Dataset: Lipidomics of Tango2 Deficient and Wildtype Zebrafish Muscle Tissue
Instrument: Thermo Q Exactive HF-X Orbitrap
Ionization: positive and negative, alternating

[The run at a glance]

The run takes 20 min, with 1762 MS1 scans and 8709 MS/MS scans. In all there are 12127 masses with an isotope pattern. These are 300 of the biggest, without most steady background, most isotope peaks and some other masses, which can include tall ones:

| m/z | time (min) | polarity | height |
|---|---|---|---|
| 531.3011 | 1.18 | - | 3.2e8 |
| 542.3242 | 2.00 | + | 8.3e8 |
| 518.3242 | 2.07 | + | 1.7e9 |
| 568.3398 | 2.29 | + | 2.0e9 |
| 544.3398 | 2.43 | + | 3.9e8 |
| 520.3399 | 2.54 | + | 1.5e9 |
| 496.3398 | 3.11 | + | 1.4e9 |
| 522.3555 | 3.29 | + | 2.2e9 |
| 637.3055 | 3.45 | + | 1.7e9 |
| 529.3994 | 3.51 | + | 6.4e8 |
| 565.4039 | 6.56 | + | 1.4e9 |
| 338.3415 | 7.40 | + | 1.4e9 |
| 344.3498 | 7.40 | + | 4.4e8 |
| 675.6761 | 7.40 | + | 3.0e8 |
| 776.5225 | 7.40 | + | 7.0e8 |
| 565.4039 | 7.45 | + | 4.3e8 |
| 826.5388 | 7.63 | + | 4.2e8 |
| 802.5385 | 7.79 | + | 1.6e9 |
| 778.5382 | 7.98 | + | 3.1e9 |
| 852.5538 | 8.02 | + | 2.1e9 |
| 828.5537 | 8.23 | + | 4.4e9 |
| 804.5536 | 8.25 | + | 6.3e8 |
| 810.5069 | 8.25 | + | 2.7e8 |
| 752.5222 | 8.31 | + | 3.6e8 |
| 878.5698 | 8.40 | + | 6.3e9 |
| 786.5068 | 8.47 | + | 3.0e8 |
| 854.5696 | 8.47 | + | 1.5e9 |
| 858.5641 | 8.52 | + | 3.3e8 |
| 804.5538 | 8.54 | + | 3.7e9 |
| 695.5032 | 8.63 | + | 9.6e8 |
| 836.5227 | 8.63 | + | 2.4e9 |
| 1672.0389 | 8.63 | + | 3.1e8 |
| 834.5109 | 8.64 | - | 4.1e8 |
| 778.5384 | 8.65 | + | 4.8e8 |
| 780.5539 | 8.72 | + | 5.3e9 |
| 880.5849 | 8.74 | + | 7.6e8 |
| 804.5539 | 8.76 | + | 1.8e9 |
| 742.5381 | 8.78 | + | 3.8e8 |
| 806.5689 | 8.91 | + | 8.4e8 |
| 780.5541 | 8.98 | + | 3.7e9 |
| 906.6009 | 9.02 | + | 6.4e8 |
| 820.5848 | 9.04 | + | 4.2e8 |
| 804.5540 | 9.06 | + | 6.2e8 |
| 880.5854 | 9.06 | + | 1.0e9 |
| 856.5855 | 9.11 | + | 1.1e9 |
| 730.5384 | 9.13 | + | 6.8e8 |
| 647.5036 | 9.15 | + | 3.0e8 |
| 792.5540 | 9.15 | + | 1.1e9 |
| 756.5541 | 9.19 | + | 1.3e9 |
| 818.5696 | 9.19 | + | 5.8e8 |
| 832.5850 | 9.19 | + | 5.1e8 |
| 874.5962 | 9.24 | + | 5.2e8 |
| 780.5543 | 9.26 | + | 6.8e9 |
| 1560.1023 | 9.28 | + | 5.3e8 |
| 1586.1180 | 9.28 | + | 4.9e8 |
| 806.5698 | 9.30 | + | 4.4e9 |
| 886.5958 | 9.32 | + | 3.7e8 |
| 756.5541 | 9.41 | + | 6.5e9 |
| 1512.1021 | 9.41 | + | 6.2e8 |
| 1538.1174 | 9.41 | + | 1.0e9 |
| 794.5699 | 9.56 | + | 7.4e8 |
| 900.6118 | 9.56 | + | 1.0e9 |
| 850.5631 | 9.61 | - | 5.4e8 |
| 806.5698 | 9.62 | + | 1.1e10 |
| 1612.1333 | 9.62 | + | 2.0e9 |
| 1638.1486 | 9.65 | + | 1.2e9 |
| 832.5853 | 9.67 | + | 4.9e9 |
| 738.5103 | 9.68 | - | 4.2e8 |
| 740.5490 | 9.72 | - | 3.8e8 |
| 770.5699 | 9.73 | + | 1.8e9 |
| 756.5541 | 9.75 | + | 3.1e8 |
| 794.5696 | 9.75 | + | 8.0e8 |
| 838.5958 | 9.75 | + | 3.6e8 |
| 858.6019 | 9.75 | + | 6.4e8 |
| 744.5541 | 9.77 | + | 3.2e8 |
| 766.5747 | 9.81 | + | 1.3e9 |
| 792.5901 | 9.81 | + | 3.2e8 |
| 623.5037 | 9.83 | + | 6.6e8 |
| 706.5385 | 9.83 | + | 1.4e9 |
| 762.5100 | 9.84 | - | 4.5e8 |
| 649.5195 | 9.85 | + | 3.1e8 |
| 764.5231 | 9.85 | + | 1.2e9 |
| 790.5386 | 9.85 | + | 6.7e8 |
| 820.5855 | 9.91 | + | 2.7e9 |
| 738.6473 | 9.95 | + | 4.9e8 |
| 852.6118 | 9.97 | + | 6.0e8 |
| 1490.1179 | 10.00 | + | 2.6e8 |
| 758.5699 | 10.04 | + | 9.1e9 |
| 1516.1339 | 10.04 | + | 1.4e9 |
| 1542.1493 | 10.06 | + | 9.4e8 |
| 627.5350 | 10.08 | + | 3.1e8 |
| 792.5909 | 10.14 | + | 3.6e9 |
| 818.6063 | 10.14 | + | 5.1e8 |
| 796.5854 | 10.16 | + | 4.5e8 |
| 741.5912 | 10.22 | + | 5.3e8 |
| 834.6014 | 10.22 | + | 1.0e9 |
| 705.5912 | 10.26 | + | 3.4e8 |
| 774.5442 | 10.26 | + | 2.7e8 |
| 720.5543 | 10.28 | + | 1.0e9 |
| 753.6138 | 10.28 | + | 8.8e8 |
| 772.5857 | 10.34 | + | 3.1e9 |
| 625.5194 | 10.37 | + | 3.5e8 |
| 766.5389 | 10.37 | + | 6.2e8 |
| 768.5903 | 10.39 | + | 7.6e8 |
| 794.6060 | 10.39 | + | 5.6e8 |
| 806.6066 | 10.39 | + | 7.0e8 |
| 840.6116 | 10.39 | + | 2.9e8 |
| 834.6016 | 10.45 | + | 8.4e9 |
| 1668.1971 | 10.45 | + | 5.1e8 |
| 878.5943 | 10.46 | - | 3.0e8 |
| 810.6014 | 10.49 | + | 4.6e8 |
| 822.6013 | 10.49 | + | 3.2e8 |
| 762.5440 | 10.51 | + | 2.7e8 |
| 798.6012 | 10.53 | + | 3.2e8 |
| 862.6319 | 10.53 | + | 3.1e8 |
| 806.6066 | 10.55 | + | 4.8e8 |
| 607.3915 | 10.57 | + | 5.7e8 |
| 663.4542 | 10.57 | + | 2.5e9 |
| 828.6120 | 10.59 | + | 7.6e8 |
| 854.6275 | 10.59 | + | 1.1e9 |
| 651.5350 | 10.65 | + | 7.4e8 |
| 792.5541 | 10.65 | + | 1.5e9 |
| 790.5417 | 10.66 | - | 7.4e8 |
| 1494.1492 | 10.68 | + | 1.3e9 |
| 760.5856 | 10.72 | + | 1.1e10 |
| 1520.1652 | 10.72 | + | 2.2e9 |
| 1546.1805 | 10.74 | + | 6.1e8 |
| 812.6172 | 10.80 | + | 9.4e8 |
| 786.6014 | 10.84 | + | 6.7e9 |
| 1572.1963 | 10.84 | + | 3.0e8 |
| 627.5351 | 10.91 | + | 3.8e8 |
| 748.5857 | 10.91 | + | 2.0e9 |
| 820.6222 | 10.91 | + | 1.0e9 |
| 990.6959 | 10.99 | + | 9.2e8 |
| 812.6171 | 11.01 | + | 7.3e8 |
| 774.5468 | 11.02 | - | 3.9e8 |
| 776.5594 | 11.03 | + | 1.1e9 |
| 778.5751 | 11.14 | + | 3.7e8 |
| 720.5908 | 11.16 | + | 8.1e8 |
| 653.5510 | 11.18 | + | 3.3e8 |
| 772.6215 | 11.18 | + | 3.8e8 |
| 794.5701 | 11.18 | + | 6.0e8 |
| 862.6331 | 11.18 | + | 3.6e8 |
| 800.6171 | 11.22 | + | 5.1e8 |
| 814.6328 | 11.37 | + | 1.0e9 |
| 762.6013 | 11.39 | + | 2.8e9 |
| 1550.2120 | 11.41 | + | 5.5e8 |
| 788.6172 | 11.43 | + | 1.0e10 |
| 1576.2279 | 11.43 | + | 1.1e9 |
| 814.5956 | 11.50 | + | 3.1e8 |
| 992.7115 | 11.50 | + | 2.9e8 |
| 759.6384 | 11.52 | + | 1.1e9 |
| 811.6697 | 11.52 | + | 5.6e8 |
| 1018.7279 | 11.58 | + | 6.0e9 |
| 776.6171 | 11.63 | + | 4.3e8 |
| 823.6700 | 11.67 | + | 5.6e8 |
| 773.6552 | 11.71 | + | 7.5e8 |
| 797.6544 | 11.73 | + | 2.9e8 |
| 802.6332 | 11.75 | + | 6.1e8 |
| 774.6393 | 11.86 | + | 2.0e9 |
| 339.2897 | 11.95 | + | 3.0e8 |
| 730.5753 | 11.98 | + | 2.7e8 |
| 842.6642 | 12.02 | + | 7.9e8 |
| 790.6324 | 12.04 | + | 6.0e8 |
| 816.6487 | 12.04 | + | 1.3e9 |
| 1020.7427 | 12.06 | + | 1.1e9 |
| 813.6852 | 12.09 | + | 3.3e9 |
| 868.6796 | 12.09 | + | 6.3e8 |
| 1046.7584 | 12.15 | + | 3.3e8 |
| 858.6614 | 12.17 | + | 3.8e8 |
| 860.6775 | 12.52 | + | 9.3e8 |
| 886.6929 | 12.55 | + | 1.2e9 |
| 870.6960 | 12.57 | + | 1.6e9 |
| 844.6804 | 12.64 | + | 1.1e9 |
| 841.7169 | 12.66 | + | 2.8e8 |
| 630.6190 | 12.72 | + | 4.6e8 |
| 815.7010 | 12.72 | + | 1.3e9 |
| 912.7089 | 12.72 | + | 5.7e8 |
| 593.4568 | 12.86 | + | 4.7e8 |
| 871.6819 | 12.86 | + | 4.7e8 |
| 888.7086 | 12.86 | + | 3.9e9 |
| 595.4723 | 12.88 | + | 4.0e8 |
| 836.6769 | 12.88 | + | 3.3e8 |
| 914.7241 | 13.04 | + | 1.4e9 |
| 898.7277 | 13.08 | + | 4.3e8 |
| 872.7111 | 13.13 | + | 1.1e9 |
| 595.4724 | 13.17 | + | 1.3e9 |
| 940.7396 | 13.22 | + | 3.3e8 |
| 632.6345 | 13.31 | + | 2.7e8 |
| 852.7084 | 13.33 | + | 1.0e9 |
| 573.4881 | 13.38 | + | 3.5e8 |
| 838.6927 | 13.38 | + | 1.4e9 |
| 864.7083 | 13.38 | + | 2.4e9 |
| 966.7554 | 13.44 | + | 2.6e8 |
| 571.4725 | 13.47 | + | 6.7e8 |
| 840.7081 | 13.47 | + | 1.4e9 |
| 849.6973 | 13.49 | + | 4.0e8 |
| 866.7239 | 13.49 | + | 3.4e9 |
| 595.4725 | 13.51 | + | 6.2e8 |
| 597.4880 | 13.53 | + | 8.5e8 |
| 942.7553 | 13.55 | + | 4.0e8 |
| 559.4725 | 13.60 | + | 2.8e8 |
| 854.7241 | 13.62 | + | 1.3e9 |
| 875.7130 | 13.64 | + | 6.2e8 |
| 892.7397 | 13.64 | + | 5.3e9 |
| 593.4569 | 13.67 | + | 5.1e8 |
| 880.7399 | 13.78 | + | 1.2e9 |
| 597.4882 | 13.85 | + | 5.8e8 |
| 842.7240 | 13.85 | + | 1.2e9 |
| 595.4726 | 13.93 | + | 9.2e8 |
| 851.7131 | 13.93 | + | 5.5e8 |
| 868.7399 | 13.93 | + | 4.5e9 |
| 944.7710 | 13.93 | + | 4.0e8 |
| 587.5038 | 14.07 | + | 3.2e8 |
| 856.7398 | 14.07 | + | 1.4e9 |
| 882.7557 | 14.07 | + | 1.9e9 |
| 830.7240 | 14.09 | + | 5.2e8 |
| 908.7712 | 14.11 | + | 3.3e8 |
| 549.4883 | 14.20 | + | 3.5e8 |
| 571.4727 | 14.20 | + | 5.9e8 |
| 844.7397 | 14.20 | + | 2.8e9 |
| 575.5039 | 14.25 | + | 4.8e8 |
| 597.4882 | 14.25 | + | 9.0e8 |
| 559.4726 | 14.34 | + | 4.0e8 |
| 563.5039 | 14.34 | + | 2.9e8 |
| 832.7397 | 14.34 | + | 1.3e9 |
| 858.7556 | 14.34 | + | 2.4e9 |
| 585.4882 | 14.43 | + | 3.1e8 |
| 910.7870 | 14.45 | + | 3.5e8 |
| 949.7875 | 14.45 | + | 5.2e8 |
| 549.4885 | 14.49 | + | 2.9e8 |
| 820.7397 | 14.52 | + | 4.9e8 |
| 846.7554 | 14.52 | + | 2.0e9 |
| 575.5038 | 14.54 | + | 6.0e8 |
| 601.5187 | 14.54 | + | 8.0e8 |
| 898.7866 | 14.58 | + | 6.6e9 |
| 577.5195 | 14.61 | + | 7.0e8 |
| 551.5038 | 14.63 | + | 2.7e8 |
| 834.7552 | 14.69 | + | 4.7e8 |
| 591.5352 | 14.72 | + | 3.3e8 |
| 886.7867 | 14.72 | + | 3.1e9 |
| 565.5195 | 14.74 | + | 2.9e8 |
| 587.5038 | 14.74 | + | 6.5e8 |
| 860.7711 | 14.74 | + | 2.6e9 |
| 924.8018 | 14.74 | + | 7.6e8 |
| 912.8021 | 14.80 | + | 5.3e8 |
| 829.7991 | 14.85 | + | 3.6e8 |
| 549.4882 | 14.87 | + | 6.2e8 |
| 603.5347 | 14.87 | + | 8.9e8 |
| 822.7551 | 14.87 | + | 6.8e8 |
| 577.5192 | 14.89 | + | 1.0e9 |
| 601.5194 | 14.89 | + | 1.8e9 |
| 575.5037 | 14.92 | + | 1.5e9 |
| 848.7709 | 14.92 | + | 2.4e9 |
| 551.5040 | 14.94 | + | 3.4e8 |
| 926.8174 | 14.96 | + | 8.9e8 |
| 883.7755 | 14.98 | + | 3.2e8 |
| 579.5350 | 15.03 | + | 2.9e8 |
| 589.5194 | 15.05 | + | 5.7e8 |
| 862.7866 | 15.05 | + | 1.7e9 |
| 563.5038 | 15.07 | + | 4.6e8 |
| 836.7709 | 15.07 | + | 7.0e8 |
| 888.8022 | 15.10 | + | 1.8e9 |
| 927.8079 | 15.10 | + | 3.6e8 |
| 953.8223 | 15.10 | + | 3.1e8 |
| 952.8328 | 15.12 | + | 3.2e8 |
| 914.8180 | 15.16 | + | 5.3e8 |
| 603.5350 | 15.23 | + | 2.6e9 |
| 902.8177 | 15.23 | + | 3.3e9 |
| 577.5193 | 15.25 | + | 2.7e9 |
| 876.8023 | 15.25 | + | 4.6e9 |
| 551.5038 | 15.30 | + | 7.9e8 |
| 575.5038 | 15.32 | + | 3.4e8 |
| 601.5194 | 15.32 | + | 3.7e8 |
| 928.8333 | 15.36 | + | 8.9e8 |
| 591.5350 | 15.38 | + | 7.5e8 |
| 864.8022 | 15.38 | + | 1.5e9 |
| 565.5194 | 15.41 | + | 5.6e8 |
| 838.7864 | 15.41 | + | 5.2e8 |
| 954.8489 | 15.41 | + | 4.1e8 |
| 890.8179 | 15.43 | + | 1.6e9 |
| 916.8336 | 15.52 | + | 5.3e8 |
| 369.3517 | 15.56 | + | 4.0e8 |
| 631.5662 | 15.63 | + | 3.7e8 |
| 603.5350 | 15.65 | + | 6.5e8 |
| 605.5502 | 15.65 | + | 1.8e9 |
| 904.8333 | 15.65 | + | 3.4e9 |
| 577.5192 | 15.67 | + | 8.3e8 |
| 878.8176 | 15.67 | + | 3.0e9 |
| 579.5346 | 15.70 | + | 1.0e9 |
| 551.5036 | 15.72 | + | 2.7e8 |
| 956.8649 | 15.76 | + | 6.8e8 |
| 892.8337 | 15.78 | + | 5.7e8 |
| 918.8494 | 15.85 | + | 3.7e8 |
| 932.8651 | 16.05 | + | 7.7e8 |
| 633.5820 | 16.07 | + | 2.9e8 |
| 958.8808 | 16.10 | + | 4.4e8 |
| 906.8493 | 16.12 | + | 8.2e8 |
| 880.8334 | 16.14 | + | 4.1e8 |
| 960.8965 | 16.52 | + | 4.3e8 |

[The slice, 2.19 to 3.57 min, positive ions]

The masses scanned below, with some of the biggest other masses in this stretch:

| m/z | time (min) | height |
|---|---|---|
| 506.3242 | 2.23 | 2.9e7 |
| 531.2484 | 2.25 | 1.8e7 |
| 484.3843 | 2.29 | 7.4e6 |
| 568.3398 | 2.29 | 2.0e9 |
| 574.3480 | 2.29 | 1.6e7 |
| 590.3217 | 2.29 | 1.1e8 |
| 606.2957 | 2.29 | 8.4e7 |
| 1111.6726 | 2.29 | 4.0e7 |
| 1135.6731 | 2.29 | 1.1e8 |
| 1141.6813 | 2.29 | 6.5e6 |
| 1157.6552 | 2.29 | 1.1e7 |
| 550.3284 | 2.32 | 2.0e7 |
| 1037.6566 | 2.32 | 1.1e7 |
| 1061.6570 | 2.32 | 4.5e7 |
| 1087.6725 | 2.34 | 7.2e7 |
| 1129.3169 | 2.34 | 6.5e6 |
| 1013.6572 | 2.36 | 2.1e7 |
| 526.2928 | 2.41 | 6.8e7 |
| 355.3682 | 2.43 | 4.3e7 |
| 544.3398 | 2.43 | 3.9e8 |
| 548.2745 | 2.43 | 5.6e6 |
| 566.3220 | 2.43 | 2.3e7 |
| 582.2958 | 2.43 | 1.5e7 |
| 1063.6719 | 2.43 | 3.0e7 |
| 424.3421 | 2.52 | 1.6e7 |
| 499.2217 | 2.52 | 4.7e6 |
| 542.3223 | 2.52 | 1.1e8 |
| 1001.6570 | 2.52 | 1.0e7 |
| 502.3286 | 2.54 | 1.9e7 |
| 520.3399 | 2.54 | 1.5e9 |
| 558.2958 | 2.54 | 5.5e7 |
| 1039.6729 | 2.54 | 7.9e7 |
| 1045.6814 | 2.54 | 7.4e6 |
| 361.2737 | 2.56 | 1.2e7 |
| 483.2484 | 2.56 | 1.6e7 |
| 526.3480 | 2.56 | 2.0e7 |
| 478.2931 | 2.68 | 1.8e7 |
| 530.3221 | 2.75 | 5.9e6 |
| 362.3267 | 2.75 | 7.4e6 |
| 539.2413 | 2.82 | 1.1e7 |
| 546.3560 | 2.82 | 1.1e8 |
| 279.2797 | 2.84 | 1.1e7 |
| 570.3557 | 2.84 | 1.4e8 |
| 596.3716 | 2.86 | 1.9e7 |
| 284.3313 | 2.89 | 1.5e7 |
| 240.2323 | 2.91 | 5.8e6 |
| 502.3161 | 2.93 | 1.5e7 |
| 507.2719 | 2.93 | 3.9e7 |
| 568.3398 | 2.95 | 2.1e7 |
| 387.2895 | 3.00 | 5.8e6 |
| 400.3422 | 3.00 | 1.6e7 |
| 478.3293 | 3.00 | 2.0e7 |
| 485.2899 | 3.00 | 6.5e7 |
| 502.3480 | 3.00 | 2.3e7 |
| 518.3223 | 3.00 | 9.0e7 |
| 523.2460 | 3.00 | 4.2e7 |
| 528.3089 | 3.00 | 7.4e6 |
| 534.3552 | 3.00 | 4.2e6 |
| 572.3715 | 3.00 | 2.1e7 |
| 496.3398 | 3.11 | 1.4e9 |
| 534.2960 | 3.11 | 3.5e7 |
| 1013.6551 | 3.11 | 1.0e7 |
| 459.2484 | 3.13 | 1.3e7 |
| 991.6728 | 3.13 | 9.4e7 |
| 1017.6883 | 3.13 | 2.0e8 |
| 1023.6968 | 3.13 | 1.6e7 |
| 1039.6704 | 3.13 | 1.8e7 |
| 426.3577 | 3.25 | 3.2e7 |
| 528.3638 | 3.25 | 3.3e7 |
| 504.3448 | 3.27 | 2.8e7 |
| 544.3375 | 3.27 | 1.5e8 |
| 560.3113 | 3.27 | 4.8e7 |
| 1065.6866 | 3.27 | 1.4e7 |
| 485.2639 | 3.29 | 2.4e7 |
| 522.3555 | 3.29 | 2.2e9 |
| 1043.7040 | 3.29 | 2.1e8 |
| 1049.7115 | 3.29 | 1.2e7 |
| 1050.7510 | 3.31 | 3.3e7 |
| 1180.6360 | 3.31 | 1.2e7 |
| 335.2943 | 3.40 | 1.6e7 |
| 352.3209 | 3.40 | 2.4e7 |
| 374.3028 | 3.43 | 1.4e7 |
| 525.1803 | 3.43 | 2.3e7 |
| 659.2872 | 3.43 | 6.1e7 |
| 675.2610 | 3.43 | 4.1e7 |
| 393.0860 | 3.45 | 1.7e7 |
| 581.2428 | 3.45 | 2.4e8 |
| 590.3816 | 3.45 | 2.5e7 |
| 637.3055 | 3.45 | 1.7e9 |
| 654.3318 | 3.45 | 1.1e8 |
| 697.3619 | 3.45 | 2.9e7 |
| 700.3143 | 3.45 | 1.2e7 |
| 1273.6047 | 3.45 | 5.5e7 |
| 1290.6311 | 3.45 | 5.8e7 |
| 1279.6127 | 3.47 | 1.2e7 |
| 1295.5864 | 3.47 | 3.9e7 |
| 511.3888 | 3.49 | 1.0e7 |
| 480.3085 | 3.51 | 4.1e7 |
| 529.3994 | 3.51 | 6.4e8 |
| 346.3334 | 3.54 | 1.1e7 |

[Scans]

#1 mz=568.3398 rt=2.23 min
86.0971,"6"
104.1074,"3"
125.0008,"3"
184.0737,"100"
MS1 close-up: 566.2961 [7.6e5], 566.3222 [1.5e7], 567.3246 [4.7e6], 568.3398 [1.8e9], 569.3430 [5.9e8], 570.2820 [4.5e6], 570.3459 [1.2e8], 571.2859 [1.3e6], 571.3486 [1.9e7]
Lipid: LPC 22:6 (C30H50NO7P, [M+H]+). Double-bond position and branching are not determined.
Peak assignments: m/z 86.0971 C5H12N+; m/z 184.0737 C5H15NO4P+

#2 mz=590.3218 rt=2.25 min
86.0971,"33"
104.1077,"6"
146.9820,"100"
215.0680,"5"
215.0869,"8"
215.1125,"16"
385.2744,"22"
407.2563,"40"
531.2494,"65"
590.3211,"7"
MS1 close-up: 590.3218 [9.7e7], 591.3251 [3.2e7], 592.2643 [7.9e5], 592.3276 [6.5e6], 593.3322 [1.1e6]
Comes out with scan 1, and together they fit one molecule, C30H50NO7P, as [M+H]+ there and [M+Na]+ here. A weak lead: LPC 22:6, C30H50NO7P, [M+Na]+. (p = 0.59).
Peak assignments: m/z 86.0971 C5H12N+; m/z 104.1077 C5H14NO+; m/z 146.9820 C2H5NaO4P+; m/z 215.0869 C17H11+; m/z 531.2494 C27H41NaO7P+; m/z 590.3211 C30H50NNaO7P+ precursor

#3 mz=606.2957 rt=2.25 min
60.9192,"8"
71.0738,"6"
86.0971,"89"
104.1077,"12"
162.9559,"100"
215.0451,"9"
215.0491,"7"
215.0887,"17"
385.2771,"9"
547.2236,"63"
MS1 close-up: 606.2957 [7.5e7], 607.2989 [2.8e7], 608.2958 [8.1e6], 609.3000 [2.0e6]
Appears at about the same time as scan 1, and together they fit one molecule, C30H50NO7P, as [M+H]+ there and [M+K]+ here. Probably LPC 22:6, C30H50NO7P, as [M+K]+. This ion alone may not settle the call. (p = 0.79).
Peak assignments: m/z 86.0971 C5H12N+; m/z 104.1077 C5H14NO+; m/z 162.9559 C2H5KO4P+; m/z 547.2236 C27H41KO7P+

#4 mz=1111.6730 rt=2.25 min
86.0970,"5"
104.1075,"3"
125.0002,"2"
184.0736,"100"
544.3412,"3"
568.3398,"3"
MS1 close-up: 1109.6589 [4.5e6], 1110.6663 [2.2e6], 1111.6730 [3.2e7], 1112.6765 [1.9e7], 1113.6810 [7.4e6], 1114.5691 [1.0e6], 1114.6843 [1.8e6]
A weak lead: LPC 21:5, C29H50NO7P, [2M+H]+. This ion alone may not settle the call. (p = 0.79).
Peak assignments: m/z 86.0970 C5H12N+; m/z 184.0736 C5H15NO4P+

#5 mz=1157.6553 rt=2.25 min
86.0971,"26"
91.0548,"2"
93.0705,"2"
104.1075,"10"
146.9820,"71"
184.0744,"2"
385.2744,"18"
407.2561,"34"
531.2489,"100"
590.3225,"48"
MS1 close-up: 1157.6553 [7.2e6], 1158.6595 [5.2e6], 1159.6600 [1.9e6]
Appears at about the same time as scan 1, and the two masses fit one molecule, C30H50NO7P, as [M+H]+ there and [2M+Na]+ here. So this ion is probably C60H100N2NaO14P2+.
Peak assignments: m/z 86.0971 C5H12N+; m/z 104.1075 C5H14NO+; m/z 146.9820 C2H5NaO4P+

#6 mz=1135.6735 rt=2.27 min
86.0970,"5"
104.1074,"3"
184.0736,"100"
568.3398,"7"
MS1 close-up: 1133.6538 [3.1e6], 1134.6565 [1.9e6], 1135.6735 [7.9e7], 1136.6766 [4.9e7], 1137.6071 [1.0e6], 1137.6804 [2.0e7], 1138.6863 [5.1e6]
Elutes with scan 1, and the two masses fit one molecule, C30H50NO7P, as [M+H]+ there and [2M+H]+ here. That would make the ion C60H101N2O14P2+.
Peak assignments: m/z 86.0970 C5H12N+; m/z 184.0736 C5H15NO4P+

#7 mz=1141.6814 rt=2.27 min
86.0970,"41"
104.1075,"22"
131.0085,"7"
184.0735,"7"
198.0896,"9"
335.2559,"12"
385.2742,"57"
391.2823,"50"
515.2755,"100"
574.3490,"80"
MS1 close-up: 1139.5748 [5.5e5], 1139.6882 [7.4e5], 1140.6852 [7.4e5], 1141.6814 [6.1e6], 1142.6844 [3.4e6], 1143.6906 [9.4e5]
By mass alone: 104.1075 C5H14NO+, 86.0970 C5H12N+. Often a marker: 104.1075 (choline); isomers are possible.

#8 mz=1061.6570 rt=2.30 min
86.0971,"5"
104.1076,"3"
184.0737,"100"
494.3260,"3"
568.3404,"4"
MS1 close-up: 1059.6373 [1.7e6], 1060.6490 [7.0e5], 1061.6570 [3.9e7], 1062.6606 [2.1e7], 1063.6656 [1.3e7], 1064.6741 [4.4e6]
Best ion formula, uncertain: C52H100N2NaO14P2+. This ion alone may not settle the call. (p = 0.71).
Peak assignments: m/z 86.0971 C5H12N+

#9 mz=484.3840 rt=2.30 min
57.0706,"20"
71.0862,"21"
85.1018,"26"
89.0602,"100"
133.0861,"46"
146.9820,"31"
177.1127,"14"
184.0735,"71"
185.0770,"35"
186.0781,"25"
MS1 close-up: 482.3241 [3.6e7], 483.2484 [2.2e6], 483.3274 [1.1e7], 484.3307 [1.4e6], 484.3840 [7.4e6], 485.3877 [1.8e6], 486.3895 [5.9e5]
By mass alone: 89.0602 C4H9O2+, 85.1018 C6H13+, 71.0862 C5H11+, 57.0706 C4H9+. Often a marker: 89.0602 (polyethylene glycol unit); isomers are possible.

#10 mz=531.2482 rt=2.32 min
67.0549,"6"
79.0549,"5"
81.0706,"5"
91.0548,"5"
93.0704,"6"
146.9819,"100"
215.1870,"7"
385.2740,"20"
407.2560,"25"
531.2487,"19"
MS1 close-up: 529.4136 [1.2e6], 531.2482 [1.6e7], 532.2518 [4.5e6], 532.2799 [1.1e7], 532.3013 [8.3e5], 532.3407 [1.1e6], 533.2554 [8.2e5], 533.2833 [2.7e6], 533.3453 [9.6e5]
Best ion formula, uncertain: C27H41NaO7P+. This ion alone may not settle the call. (p = 0.85).
Peak assignments: m/z 67.0549 C5H7+; m/z 79.0549 C6H7+; m/z 81.0706 C6H9+; m/z 91.0548 C7H7+; m/z 93.0704 C7H9+; m/z 146.9819 C2H5NaO4P+; m/z 407.2560 C25H36NaO3+; m/z 531.2487 C27H41NaO7P+ precursor

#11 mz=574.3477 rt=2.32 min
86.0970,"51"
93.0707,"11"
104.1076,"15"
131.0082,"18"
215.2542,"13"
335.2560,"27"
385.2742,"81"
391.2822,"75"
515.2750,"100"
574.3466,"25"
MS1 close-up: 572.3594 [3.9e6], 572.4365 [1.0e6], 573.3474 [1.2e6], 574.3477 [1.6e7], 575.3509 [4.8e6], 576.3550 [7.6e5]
A weak lead: LPC 19:1;O, C27H54NO8P, [M+Na]+. (p = 0.53).
Peak assignments: m/z 86.0970 C5H12N+; m/z 93.0707 C7H9+; m/z 104.1076 C5H14NO+; m/z 335.2560 C19H36NaO3+; m/z 391.2822 C22H40NaO4+; m/z 515.2750 C24H45NaO8P+; m/z 574.3466 C27H54NNaO8P+ precursor

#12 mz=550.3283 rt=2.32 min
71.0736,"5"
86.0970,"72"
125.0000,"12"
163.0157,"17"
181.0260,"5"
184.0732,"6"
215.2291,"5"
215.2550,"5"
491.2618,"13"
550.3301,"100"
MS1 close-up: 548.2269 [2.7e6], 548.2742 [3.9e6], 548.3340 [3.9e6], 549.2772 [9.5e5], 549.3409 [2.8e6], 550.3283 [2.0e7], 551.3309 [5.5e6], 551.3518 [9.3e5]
Best ion formula, uncertain: C30H49NO6P+. (p = 0.64). Likely class: Glycerophospholipids.
Peak assignments: m/z 86.0970 C5H12N+; m/z 125.0000 C2H6O4P+; m/z 163.0157 C5H8O4P+; m/z 181.0260 C5H10O5P+; m/z 184.0732 C5H15NO4P+; m/z 550.3301 C30H49NO6P+ precursor
Possible structures for C30H49NO6P [M]+ (probability): CCC=CCC=CCC=CCC=CCC=CCC=CCCC(=O)OCC1COP(=O)(OCC[N+](C)(C)C)O1 (in silico), p=9%; other, p=91%

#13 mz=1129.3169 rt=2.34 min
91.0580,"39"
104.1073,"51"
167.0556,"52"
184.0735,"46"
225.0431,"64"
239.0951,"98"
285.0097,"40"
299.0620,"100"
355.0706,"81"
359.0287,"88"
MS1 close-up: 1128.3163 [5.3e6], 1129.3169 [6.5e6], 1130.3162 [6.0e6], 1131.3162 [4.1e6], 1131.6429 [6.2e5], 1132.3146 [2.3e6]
By mass alone: 104.1073 C5H14NO+. Often a marker: 104.1073 (choline); isomers are possible.

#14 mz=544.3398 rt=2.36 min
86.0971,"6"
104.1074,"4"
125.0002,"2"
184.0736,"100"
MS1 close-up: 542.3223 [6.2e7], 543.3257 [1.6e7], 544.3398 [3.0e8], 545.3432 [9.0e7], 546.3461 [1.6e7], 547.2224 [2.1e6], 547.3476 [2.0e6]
Lipid: LPC 20:4 (C28H50NO7P, [M+H]+). The chain is known only by its carbons and double bonds.
Peak assignments: m/z 86.0971 C5H12N+; m/z 184.0736 C5H15NO4P+

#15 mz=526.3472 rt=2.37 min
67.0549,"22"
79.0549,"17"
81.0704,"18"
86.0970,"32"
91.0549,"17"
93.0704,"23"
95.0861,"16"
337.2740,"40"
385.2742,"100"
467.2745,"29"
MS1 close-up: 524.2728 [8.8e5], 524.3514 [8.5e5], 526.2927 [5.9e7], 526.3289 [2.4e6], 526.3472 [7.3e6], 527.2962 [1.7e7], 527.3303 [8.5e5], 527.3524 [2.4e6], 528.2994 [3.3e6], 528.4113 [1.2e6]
By mass alone: 95.0861 C7H11+, 93.0704 C7H9+, 91.0549 C7H7+, 86.0970 C5H12N+, 81.0704 C6H9+, 79.0549 C6H7+, 67.0549 C5H7+. Often a marker: 91.0549 (benzyl or tropylium), 86.0970 (leucine or isoleucine immonium); isomers are possible. The spectrum may be mixed.

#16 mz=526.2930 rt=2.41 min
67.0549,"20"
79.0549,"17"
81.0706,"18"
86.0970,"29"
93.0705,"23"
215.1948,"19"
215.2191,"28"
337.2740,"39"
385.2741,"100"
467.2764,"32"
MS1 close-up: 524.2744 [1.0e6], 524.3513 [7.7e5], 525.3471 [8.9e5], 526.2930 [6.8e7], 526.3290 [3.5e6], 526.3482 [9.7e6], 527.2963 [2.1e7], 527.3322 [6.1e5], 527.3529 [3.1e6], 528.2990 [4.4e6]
[M+H]+ of LPE 22:6, C27H44NO7P (rule-based lipid annotation).
Peak assignments: m/z 67.0549 C5H7+; m/z 79.0549 C6H7+; m/z 81.0706 C6H9+; m/z 93.0705 C7H9+; m/z 337.2740 C21H37O3+; m/z 385.2741 C25H37O3+

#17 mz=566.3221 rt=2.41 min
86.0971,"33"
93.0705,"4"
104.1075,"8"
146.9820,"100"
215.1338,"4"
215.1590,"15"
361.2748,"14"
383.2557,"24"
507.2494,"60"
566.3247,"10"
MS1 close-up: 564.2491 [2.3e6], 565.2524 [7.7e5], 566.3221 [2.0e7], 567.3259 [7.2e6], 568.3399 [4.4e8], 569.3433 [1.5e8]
Elutes with scan 14, and together they fit one molecule, C28H50NO7P, as [M+H]+ there and [M+Na]+ here. That would make the ion C28H50NNaO7P+.
Peak assignments: m/z 86.0971 C5H12N+; m/z 104.1075 C5H14NO+; m/z 146.9820 C2H5NaO4P+; m/z 361.2748 C23H37O3+; m/z 507.2494 C25H41NaO7P+; m/z 566.3247 C28H50NNaO7P+ precursor

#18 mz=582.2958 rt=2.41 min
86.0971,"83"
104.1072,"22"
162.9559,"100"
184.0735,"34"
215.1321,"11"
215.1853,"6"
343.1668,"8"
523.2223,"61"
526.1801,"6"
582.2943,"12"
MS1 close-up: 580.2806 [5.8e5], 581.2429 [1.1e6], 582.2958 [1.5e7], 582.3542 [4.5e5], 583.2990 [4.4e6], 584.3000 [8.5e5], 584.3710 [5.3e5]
Elutes with scan 14, and together they fit one molecule, C28H50NO7P, as [M+H]+ there and [M+K]+ here. The ion is then C28H50KNO7P+.
Peak assignments: m/z 86.0971 C5H12N+; m/z 104.1072 C5H14NO+; m/z 162.9559 C2H5KO4P+; m/z 215.1321 C14H17NO+•; m/z 523.2223 C25H41KO7P+; m/z 582.2943 C28H50KNO7P+ precursor

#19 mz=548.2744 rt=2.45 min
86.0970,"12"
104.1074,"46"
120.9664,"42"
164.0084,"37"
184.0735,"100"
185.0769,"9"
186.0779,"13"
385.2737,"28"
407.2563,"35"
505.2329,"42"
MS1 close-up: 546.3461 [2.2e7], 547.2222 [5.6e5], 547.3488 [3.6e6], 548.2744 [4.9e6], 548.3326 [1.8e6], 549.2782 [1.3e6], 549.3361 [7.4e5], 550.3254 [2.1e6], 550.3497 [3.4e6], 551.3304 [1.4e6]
Comes out with scan 16, and together they fit one molecule, C27H44NO7P, as [M+H]+ there and [M+Na]+ here. That would make the ion C27H44NNaO7P+.
Peak assignments: m/z 86.0970 C5H12N+; m/z 104.1074 C5H14NO+; m/z 164.0084 C2H8NNaO4P+; m/z 407.2563 C25H36NaO3+; m/z 505.2329 C25H39NaO7P+

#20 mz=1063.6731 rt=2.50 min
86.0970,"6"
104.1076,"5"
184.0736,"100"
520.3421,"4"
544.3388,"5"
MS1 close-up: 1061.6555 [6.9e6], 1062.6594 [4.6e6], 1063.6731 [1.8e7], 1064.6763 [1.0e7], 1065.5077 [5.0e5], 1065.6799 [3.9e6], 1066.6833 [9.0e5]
By mass alone: 104.1076 C5H14NO+, 86.0970 C5H12N+.

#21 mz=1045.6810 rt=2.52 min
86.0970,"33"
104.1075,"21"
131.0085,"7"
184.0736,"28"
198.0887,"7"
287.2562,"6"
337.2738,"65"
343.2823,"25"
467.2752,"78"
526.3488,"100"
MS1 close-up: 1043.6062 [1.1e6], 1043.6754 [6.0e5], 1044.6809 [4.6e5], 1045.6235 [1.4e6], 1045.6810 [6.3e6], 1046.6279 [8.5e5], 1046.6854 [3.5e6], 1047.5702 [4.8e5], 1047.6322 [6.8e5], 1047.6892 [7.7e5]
By mass alone: 104.1075 C5H14NO+, 86.0970 C5H12N+. Often a marker: 104.1075 (choline); isomers are possible.

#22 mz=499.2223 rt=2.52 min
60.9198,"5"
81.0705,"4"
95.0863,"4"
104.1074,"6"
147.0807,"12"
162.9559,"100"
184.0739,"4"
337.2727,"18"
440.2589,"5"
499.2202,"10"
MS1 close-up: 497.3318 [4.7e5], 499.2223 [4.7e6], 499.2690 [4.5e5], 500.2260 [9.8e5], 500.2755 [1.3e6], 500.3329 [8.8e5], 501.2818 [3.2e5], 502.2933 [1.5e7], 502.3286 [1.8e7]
Ion formula C23H41KO7P+; adduct and structure open. This ion alone may not settle the call. (p = 0.94).
Peak assignments: m/z 81.0705 C6H9+; m/z 95.0863 C7H11+; m/z 147.0807 C10H11O+; m/z 162.9559 C2H5KO4P+; m/z 499.2202 C23H41KO7P+ precursor

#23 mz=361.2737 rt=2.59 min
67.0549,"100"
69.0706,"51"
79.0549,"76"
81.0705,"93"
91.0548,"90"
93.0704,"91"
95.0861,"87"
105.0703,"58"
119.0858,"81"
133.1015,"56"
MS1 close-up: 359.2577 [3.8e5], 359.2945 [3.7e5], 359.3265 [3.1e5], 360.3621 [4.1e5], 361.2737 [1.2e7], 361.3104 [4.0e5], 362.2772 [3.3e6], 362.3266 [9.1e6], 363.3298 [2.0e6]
Ion formula C23H37O3+; adduct and structure open. (p = 1.00).
Peak assignments: m/z 67.0549 C5H7+; m/z 69.0706 C5H9+; m/z 79.0549 C6H7+; m/z 81.0705 C6H9+; m/z 91.0548 C7H7+; m/z 93.0704 C7H9+; m/z 95.0861 C7H11+; m/z 105.0703 C8H9+; m/z 119.0858 C9H11+; m/z 133.1015 C10H13+

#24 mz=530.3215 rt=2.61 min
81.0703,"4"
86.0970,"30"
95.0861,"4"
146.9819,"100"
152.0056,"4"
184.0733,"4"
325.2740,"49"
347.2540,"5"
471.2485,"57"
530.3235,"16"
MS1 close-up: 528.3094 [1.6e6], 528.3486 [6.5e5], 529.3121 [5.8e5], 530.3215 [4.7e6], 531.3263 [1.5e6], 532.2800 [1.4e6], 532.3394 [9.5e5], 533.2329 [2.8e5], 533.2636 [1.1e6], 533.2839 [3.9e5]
[M+Na]+ of LPC 17:1, C25H50NO7P. (p = 0.91).
Peak assignments: m/z 86.0970 C5H12N+; m/z 146.9819 C2H5NaO4P+; m/z 471.2485 C22H41NaO7P+; m/z 530.3235 C25H50NNaO7P+ precursor

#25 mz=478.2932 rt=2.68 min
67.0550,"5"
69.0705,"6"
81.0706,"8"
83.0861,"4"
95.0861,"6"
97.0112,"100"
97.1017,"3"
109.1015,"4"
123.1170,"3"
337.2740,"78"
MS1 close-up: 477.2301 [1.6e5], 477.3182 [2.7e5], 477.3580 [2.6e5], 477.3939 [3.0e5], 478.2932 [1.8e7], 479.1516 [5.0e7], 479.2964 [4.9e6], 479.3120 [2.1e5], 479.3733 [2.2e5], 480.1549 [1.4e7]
Level 3: LPE 18:2 | C23H44NO7P | [M+H]+.
Peak assignments: m/z 67.0550 C5H7+; m/z 69.0705 C5H9+; m/z 81.0706 C6H9+; m/z 83.0861 C6H11+; m/z 95.0861 C7H11+; m/z 109.1015 C8H13+; m/z 337.2740 C21H37O3+

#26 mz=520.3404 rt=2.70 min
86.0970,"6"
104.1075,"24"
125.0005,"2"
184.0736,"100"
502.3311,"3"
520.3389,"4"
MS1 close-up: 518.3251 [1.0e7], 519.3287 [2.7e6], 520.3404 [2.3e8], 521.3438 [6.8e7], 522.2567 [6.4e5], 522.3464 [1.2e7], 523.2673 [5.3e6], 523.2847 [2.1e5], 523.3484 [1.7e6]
Level 3: LPC 18:2 | C26H50NO7P | [M+H]+.
Peak assignments: m/z 86.0970 C5H12N+; m/z 104.1075 C5H14NO+; m/z 184.0736 C5H15NO4P+; m/z 520.3389 C26H51NO7P+ precursor

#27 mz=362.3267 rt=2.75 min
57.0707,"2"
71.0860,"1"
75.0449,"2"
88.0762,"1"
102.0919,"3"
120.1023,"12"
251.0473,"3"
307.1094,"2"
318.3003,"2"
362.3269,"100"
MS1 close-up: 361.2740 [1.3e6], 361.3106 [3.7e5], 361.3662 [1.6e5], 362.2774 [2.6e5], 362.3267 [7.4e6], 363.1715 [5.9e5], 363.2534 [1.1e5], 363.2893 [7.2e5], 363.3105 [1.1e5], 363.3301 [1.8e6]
Ion formula C20H44NO4+; adduct and structure open. (p = 1.00). Likely class: Organonitrogen compounds.
Peak assignments: m/z 57.0707 C4H9+; m/z 71.0860 C5H11+; m/z 75.0449 C3H7O2+; m/z 88.0762 C4H10NO+; m/z 102.0919 C5H12NO+; m/z 120.1023 C5H14NO2+; m/z 318.3003 C18H40NO3+; m/z 362.3269 C20H44NO4+ precursor

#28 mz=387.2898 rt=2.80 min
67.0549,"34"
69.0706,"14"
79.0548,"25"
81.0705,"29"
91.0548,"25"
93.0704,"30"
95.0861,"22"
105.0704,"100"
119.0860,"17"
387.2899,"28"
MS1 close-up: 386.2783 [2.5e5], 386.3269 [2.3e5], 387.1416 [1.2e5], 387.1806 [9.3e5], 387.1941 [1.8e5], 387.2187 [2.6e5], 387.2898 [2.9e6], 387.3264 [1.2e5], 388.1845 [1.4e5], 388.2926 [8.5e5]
Ion formula C25H39O3+; adduct and structure open. (p = 1.00).
Peak assignments: m/z 67.0549 C5H7+; m/z 69.0706 C5H9+; m/z 79.0548 C6H7+; m/z 81.0705 C6H9+; m/z 91.0548 C7H7+; m/z 93.0704 C7H9+; m/z 95.0861 C7H11+; m/z 105.0704 C8H9+; m/z 119.0860 C9H11+; m/z 387.2899 C25H39O3+ precursor

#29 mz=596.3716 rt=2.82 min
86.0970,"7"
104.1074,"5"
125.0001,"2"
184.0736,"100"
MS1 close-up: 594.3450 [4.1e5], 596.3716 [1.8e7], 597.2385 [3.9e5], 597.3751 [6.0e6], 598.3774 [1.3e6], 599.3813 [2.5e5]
Fragments are those of a lysophosphatidylcholine. Mass fits LPC 24:6, C32H54NO7P, as [M+H]+.
Peak assignments: m/z 86.0970 C5H12N+; m/z 104.1074 C5H14NO+; m/z 184.0736 C5H15NO4P+

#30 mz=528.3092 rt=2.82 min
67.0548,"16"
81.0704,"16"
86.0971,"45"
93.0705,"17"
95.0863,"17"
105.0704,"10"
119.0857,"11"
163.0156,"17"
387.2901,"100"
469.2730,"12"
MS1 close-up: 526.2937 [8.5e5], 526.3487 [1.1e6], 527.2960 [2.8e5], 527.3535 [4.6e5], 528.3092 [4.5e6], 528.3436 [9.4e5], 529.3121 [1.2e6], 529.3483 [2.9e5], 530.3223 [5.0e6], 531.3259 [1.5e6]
Level 4: C27H47NO7P+.
Peak assignments: m/z 67.0548 C5H7+; m/z 81.0704 C6H9+; m/z 86.0971 C5H12N+; m/z 93.0705 C7H9+; m/z 95.0863 C7H11+; m/z 105.0704 C8H9+; m/z 119.0857 C9H11+; m/z 163.0156 C5H8O4P+; m/z 387.2901 C25H39O3+; m/z 469.2730 C25H42O6P+

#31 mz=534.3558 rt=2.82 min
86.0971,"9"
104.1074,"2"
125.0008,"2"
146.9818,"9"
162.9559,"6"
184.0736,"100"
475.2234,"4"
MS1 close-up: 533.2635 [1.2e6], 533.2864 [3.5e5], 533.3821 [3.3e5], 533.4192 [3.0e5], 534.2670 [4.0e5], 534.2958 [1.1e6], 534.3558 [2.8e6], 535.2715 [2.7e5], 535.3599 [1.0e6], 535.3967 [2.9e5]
A weak lead: LPC 19:2, C27H52NO7P, [M+H]+. (p = 0.82).
Peak assignments: m/z 86.0971 C5H12N+; m/z 184.0736 C5H15NO4P+

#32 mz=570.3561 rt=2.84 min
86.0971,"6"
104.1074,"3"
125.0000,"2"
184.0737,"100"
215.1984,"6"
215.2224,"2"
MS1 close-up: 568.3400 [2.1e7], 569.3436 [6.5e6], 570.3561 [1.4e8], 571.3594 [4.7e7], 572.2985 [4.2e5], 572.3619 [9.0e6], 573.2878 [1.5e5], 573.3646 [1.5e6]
Level 3: LPC 22:5 | C30H52NO7P | [M+H]+.
Peak assignments: m/z 86.0971 C5H12N+; m/z 184.0737 C5H15NO4P+

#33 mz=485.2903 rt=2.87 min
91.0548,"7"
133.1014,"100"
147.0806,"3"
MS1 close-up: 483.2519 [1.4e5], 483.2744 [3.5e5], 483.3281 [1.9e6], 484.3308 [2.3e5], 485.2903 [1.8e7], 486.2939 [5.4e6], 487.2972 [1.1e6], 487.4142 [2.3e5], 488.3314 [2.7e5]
C29H40O6, [M+H]+: CCCc1ccc(C2OC(C(O)CO)C3OC(c4ccc(CCC)cc4)OC(CCC)C3O2)cc1 or an isomer (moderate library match). Class: Benzenoids / Benzene and substituted derivatives.
Peak assignments: m/z 91.0548 C7H7+; m/z 133.1014 C10H13+; m/z 147.0806 C10H11O+

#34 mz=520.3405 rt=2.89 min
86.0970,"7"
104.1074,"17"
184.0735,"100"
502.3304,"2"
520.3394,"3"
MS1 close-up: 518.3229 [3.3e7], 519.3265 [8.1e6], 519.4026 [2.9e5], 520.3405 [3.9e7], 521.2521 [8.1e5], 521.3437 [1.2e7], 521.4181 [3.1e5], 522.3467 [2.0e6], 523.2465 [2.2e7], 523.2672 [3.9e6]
Fragments are those of a lysophosphatidylcholine. Mass fits LPC 18:2, C26H50NO7P, as [M+H]+.
Peak assignments: m/z 86.0970 C5H12N+; m/z 104.1074 C5H14NO+; m/z 184.0735 C5H15NO4P+; m/z 520.3394 C26H51NO7P+ precursor

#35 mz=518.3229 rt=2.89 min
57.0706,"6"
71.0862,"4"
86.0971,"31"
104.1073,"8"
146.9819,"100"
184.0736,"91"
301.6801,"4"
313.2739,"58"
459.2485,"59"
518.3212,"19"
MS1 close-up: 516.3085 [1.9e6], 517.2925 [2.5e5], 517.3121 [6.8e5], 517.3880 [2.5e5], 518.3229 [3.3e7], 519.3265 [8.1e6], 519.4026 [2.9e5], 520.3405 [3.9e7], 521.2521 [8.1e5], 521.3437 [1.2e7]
Ion formula C24H50NNaO7P+; adduct and structure open. (p = 1.00). Likely class: Glycerophospholipids.
Peak assignments: m/z 57.0706 C4H9+; m/z 86.0971 C5H12N+; m/z 104.1073 C5H14NO+; m/z 146.9819 C2H5NaO4P+; m/z 313.2739 C19H37O3+; m/z 459.2485 C21H41NaO7P+; m/z 518.3212 C24H50NNaO7P+ precursor

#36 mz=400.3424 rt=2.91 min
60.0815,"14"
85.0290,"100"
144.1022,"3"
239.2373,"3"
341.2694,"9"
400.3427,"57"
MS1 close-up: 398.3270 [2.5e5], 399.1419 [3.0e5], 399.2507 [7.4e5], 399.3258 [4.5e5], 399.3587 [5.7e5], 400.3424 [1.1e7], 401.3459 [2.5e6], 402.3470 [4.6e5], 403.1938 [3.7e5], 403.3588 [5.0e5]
Ion formula C23H46NO4+; adduct and structure open. (p = 1.00). Likely class: Fatty Acyls.
Peak assignments: m/z 60.0815 C3H10N+; m/z 85.0290 C4H5O2+; m/z 341.2694 C20H37O4+; m/z 400.3427 C23H46NO4+ precursor

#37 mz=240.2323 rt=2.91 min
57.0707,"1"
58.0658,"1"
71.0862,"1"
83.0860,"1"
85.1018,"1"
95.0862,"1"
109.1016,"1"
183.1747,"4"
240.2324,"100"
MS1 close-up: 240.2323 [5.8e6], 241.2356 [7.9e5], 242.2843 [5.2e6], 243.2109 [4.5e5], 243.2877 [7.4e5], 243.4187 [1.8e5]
Ion formula C15H30NO+; adduct and structure open. (p = 1.00).
Peak assignments: m/z 57.0707 C4H9+; m/z 58.0658 C3H8N+; m/z 71.0862 C5H11+; m/z 83.0860 C6H11+; m/z 85.1018 C6H13+; m/z 95.0862 C7H11+; m/z 109.1016 C8H13+; m/z 183.1747 C12H23O+; m/z 240.2324 C15H30NO+ precursor

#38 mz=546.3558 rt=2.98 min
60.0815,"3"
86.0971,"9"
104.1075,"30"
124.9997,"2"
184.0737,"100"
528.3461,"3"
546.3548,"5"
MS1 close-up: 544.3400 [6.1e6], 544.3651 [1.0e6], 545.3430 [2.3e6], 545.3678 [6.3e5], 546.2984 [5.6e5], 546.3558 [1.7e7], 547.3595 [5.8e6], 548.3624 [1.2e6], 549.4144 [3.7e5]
Fragments are those of a lysophosphatidylcholine. Mass fits LPC 20:3, C28H52NO7P, as [M+H]+. Double-bond position and branching are not determined.
Peak assignments: m/z 86.0971 C5H12N+; m/z 104.1075 C5H14NO+; m/z 184.0737 C5H15NO4P+; m/z 546.3548 C28H53NO7P+ precursor

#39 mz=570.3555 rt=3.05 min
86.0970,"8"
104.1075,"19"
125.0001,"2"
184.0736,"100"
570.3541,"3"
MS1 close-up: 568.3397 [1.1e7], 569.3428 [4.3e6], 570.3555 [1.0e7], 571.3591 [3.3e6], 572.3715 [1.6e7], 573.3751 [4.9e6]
lysophosphatidylcholine; LPC 22:5; C30H52NO7P; [M+H]+.
Peak assignments: m/z 86.0970 C5H12N+; m/z 104.1075 C5H14NO+; m/z 184.0736 C5H15NO4P+; m/z 570.3541 C30H53NO7P+ precursor

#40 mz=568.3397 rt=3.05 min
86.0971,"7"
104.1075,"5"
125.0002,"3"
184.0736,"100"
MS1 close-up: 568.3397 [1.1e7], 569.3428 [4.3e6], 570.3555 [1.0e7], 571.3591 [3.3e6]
Lipid: LPC 22:6 (C30H50NO7P, [M+H]+).
Peak assignments: m/z 86.0971 C5H12N+; m/z 104.1075 C5H14NO+; m/z 184.0736 C5H15NO4P+

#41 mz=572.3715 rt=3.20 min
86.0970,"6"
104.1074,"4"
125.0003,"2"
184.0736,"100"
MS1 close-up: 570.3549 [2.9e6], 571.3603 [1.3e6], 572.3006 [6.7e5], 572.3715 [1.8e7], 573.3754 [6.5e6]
lysophosphatidylcholine; LPC 22:4; C30H54NO7P; [M+H]+. Double-bond position and branching are not determined.
Peak assignments: m/z 86.0970 C5H12N+; m/z 104.1074 C5H14NO+; m/z 184.0736 C5H15NO4P+

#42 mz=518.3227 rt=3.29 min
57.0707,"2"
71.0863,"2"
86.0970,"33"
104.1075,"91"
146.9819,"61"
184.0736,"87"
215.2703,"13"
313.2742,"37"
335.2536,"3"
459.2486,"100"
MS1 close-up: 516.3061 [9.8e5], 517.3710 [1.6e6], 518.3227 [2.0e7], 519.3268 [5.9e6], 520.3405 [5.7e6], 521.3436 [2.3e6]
Tentative: LPC 16:0 (C24H50NO7P, [M+Na]+). Compound class: lysophosphatidylcholine.
Peak assignments: m/z 57.0707 C4H9+; m/z 71.0863 C5H11+; m/z 86.0970 C5H12N+; m/z 104.1075 C5H14NO+; m/z 146.9819 C2H5NaO4P+; m/z 313.2742 C19H37O3+; m/z 459.2486 C21H41NaO7P+

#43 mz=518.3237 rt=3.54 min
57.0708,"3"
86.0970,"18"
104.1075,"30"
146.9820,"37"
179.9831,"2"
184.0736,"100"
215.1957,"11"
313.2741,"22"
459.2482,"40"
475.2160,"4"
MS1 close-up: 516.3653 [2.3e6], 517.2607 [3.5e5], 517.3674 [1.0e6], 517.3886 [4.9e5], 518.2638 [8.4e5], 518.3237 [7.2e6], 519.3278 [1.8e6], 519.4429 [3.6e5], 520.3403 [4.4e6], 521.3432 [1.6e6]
Ion formula C24H50NNaO7P+; adduct and structure open. (p = 1.00). Likely class: Glycerophospholipids.
Peak assignments: m/z 86.0970 C5H12N+; m/z 104.1075 C5H14NO+; m/z 146.9820 C2H5NaO4P+; m/z 313.2741 C19H37O3+; m/z 459.2482 C21H41NaO7P+

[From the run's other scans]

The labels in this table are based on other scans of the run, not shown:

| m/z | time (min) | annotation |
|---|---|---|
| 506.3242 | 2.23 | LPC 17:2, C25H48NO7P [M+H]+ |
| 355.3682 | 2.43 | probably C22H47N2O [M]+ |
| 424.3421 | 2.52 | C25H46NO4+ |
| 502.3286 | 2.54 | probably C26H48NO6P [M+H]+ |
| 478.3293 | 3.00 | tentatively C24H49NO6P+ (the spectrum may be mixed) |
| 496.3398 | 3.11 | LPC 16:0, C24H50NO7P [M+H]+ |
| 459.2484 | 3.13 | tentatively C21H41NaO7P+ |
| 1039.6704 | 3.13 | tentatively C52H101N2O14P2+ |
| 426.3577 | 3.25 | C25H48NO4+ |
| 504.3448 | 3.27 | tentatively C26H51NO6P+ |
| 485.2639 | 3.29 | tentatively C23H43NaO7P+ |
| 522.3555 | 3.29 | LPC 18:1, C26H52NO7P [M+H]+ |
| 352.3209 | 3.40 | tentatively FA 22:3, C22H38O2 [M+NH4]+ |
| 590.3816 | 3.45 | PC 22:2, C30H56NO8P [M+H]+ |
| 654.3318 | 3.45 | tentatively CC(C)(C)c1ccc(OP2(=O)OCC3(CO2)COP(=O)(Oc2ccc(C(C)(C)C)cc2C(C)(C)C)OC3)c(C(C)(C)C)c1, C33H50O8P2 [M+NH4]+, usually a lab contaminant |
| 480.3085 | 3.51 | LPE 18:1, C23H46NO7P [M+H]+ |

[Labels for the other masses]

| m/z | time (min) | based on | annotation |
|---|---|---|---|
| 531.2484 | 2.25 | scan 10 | tentatively C27H41NaO7P+ |
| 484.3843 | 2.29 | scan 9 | unassigned |
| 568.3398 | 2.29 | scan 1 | LPC 22:6, C30H50NO7P [M+H]+ |
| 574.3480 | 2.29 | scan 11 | tentatively LPC 19:1;O, C27H54NO8P [M+Na]+ |
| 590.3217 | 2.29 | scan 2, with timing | probably [M+Na]+ of the molecule that gives 568.3398 (LPC 22:6) |
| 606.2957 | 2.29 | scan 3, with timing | probably [M+K]+ of the molecule that gives 568.3398 (LPC 22:6) |
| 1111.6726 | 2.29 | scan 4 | tentatively LPC 21:5, C29H50NO7P [2M+H]+ |
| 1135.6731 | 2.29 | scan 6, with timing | probably [2M+H]+ of the molecule that gives 568.3398 (LPC 22:6) |
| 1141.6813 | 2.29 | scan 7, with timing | probably [2M+K]+ of the molecule that gives 574.3480 (tentatively LPC 19:1;O) |
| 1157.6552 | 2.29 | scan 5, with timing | probably [2M+Na]+ of the molecule that gives 568.3398 (LPC 22:6) |
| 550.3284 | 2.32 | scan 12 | tentatively C30H49NO6P+ |
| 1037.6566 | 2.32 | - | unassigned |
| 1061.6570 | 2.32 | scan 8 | tentatively C52H100N2NaO14P2+ |
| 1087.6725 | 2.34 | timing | probably [2M+H]+ of the molecule that gives 544.3398 (LPC 20:4) |
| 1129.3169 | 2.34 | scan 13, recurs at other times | unassigned (perhaps background, or a peak's tail) |
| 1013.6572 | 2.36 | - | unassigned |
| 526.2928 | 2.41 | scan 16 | LPE 22:6, C27H44NO7P [M+H]+ |
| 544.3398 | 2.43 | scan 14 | LPC 20:4, C28H50NO7P [M+H]+ |
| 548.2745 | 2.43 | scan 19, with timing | probably [M+Na]+ of the molecule that gives 526.2928 (LPE 22:6) |
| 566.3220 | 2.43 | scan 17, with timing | probably [M+Na]+ of the molecule that gives 544.3398 (LPC 20:4) |
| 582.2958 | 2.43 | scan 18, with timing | probably [M+K]+ of the molecule that gives 544.3398 (LPC 20:4) |
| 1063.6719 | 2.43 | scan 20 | unassigned |
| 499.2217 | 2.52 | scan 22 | probably C23H41KO7P+ |
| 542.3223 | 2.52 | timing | probably [M+Na]+ of the molecule that gives 520.3399 (LPC 18:2) |
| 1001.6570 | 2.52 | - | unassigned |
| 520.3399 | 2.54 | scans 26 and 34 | LPC 18:2, C26H50NO7P [M+H]+ |
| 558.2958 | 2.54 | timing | probably [M+K]+ of the molecule that gives 520.3399 (LPC 18:2) |
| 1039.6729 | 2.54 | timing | probably [2M+H]+ of the molecule that gives 520.3399 (LPC 18:2) |
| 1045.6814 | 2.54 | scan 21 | unassigned |
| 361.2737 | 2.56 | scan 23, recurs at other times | C23H37O3+ (perhaps background, or a peak's tail) |
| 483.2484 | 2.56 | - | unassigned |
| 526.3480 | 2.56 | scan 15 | unassigned |
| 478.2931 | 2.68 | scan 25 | LPE 18:2, C23H44NO7P [M+H]+ |
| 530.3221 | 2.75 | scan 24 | LPC 17:1, C25H50NO7P [M+Na]+ |
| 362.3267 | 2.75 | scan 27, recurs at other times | C20H44NO4+ (perhaps background, or a peak's tail) |
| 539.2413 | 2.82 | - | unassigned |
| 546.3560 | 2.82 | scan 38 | LPC 20:3, C28H52NO7P [M+H]+ |
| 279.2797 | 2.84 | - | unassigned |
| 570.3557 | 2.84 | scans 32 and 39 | LPC 22:5, C30H52NO7P [M+H]+ |
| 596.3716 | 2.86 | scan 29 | LPC 24:6, C32H54NO7P [M+H]+ |
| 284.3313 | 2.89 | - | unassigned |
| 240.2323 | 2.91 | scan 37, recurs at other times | C15H30NO+ (perhaps background, or a peak's tail) |
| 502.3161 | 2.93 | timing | probably [M+NH4]+ of the molecule that gives 485.2899 (C29H40O6) |
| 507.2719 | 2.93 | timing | probably [M+Na]+ of the molecule that gives 485.2899 (C29H40O6) |
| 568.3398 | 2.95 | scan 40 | LPC 22:6, C30H50NO7P [M+H]+ |
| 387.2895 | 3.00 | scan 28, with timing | C25H39O3+, probably an in-source fragment of the molecule that gives 528.3089 (C27H47NO7P+) |
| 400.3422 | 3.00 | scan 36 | C23H46NO4+ |
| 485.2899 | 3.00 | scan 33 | tentatively CCCc1ccc(C2OC(C(O)CO)C3OC(c4ccc(CCC)cc4)OC(CCC)C3O2)cc1 or an isomer, C29H40O6 [M+H]+ |
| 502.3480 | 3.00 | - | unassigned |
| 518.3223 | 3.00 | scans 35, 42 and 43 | tentatively LPC 16:0 or an isomer, C24H50NO7P [M+Na]+ |
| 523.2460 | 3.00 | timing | probably [M+K]+ of the molecule that gives 485.2899 (C29H40O6) |
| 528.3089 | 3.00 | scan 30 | C27H47NO7P+ |
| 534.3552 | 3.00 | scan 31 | tentatively LPC 19:2, C27H52NO7P [M+H]+ |
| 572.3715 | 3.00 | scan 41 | LPC 22:4, C30H54NO7P [M+H]+ |
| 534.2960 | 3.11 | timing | probably [M+K]+ of the molecule that gives 496.3398 (LPC 16:0) |
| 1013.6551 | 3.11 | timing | probably [2M+Na]+ of the molecule that gives 496.3398 (LPC 16:0) |
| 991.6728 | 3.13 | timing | probably [2M+H]+ of the molecule that gives 496.3398 (LPC 16:0) |
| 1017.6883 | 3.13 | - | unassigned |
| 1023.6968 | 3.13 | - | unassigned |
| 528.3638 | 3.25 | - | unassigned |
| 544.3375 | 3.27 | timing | probably [M+Na]+ of the molecule that gives 522.3555 (LPC 18:1) |
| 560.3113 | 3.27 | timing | probably [M+K]+ of the molecule that gives 522.3555 (LPC 18:1) |
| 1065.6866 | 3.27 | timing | probably [2M+Na]+ of the molecule that gives 522.3555 (LPC 18:1) |
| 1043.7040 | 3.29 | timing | probably [2M+H]+ of the molecule that gives 522.3555 (LPC 18:1) |
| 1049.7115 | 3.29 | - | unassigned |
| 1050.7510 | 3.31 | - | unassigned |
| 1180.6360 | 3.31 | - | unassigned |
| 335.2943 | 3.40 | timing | probably [M+H]+ of the molecule that gives 352.3209 (tentatively FA 22:3) |
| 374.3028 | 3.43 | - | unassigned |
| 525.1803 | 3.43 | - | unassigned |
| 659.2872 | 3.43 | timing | probably [M+Na]+ of the molecule that gives 654.3318 (C33H50O8P2), usually a lab contaminant |
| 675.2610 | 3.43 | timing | probably [M+K]+ of the molecule that gives 654.3318 (C33H50O8P2), usually a lab contaminant |
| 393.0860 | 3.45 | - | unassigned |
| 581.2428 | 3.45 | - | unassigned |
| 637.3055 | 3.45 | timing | probably [M+H]+ of the molecule that gives 654.3318 (C33H50O8P2), usually a lab contaminant |
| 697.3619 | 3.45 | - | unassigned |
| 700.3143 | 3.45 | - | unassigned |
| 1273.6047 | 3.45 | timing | probably [2M+H]+ of the molecule that gives 654.3318 (C33H50O8P2), usually a lab contaminant |
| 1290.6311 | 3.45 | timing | probably [2M+NH4]+ of the molecule that gives 654.3318 (C33H50O8P2), usually a lab contaminant |
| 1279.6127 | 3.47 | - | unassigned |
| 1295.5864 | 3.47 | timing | probably [2M+Na]+ of the molecule that gives 654.3318 (C33H50O8P2), usually a lab contaminant |
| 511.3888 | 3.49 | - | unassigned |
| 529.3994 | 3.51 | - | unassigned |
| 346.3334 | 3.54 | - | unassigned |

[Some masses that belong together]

- At 2.29 min, 5 masses probably come from one molecule, LPC 22:6 (C30H50NO7P): 568.3398 [M+H]+, 590.3217 [M+Na]+, 606.2957 [M+K]+, 1135.6731 [2M+H]+ and 1157.6552 [2M+Na]+.
- At 2.29 min, 2 masses probably come from one molecule, tentatively LPC 19:1;O (C27H54NO8P): 574.3480 [M+Na]+ and 1141.6813 [2M+K]+.
- At 2.41 min, 2 masses probably come from one molecule, LPE 22:6 (C27H44NO7P): 526.2928 [M+H]+ and 548.2745 [M+Na]+.
- At 2.43 min, 4 masses probably come from one molecule, LPC 20:4 (C28H50NO7P): 544.3398 [M+H]+, 566.3220 [M+Na]+, 582.2958 [M+K]+ and 1087.6725 [2M+H]+.
- At 2.54 min, 4 masses probably come from one molecule, LPC 18:2 (C26H50NO7P): 520.3399 [M+H]+, 542.3223 [M+Na]+, 558.2958 [M+K]+ and 1039.6729 [2M+H]+.
- At 3.00 min, 4 masses probably come from one molecule, tentatively CCCc1ccc(C2OC(C(O)CO)C3OC(c4ccc(CCC)cc4)OC(CCC)C3O2)cc1 or an isomer (C29H40O6): 485.2899 [M+H]+, 507.2719 [M+Na]+, 502.3161 [M+NH4]+ and 523.2460 [M+K]+.
- At 3.11 min, 4 masses probably come from one molecule, LPC 16:0 (C24H50NO7P): 496.3398 [M+H]+, 534.2960 [M+K]+, 991.6728 [2M+H]+ and 1013.6551 [2M+Na]+.
- At 3.29 min, 5 masses probably come from one molecule, LPC 18:1 (C26H52NO7P): 522.3555 [M+H]+, 544.3375 [M+Na]+, 560.3113 [M+K]+, 1043.7040 [2M+H]+ and 1065.6866 [2M+Na]+.
- At 3.40 min, 2 masses probably come from one molecule, tentatively FA 22:3 (C22H38O2): 352.3209 [M+NH4]+ and 335.2943 [M+H]+.
- At 3.45 min, 7 masses probably come from one molecule, tentatively CC(C)(C)c1ccc(OP2(=O)OCC3(CO2)COP(=O)(Oc2ccc(C(C)(C)C)cc2C(C)(C)C)OC3)c(C(C)(C)C)c1 (C33H50O8P2), usually a lab contaminant: 654.3318 [M+NH4]+, 637.3055 [M+H]+, 659.2872 [M+Na]+, 675.2610 [M+K]+, 1273.6047 [2M+H]+, 1295.5864 [2M+Na]+ and 1290.6311 [2M+NH4]+.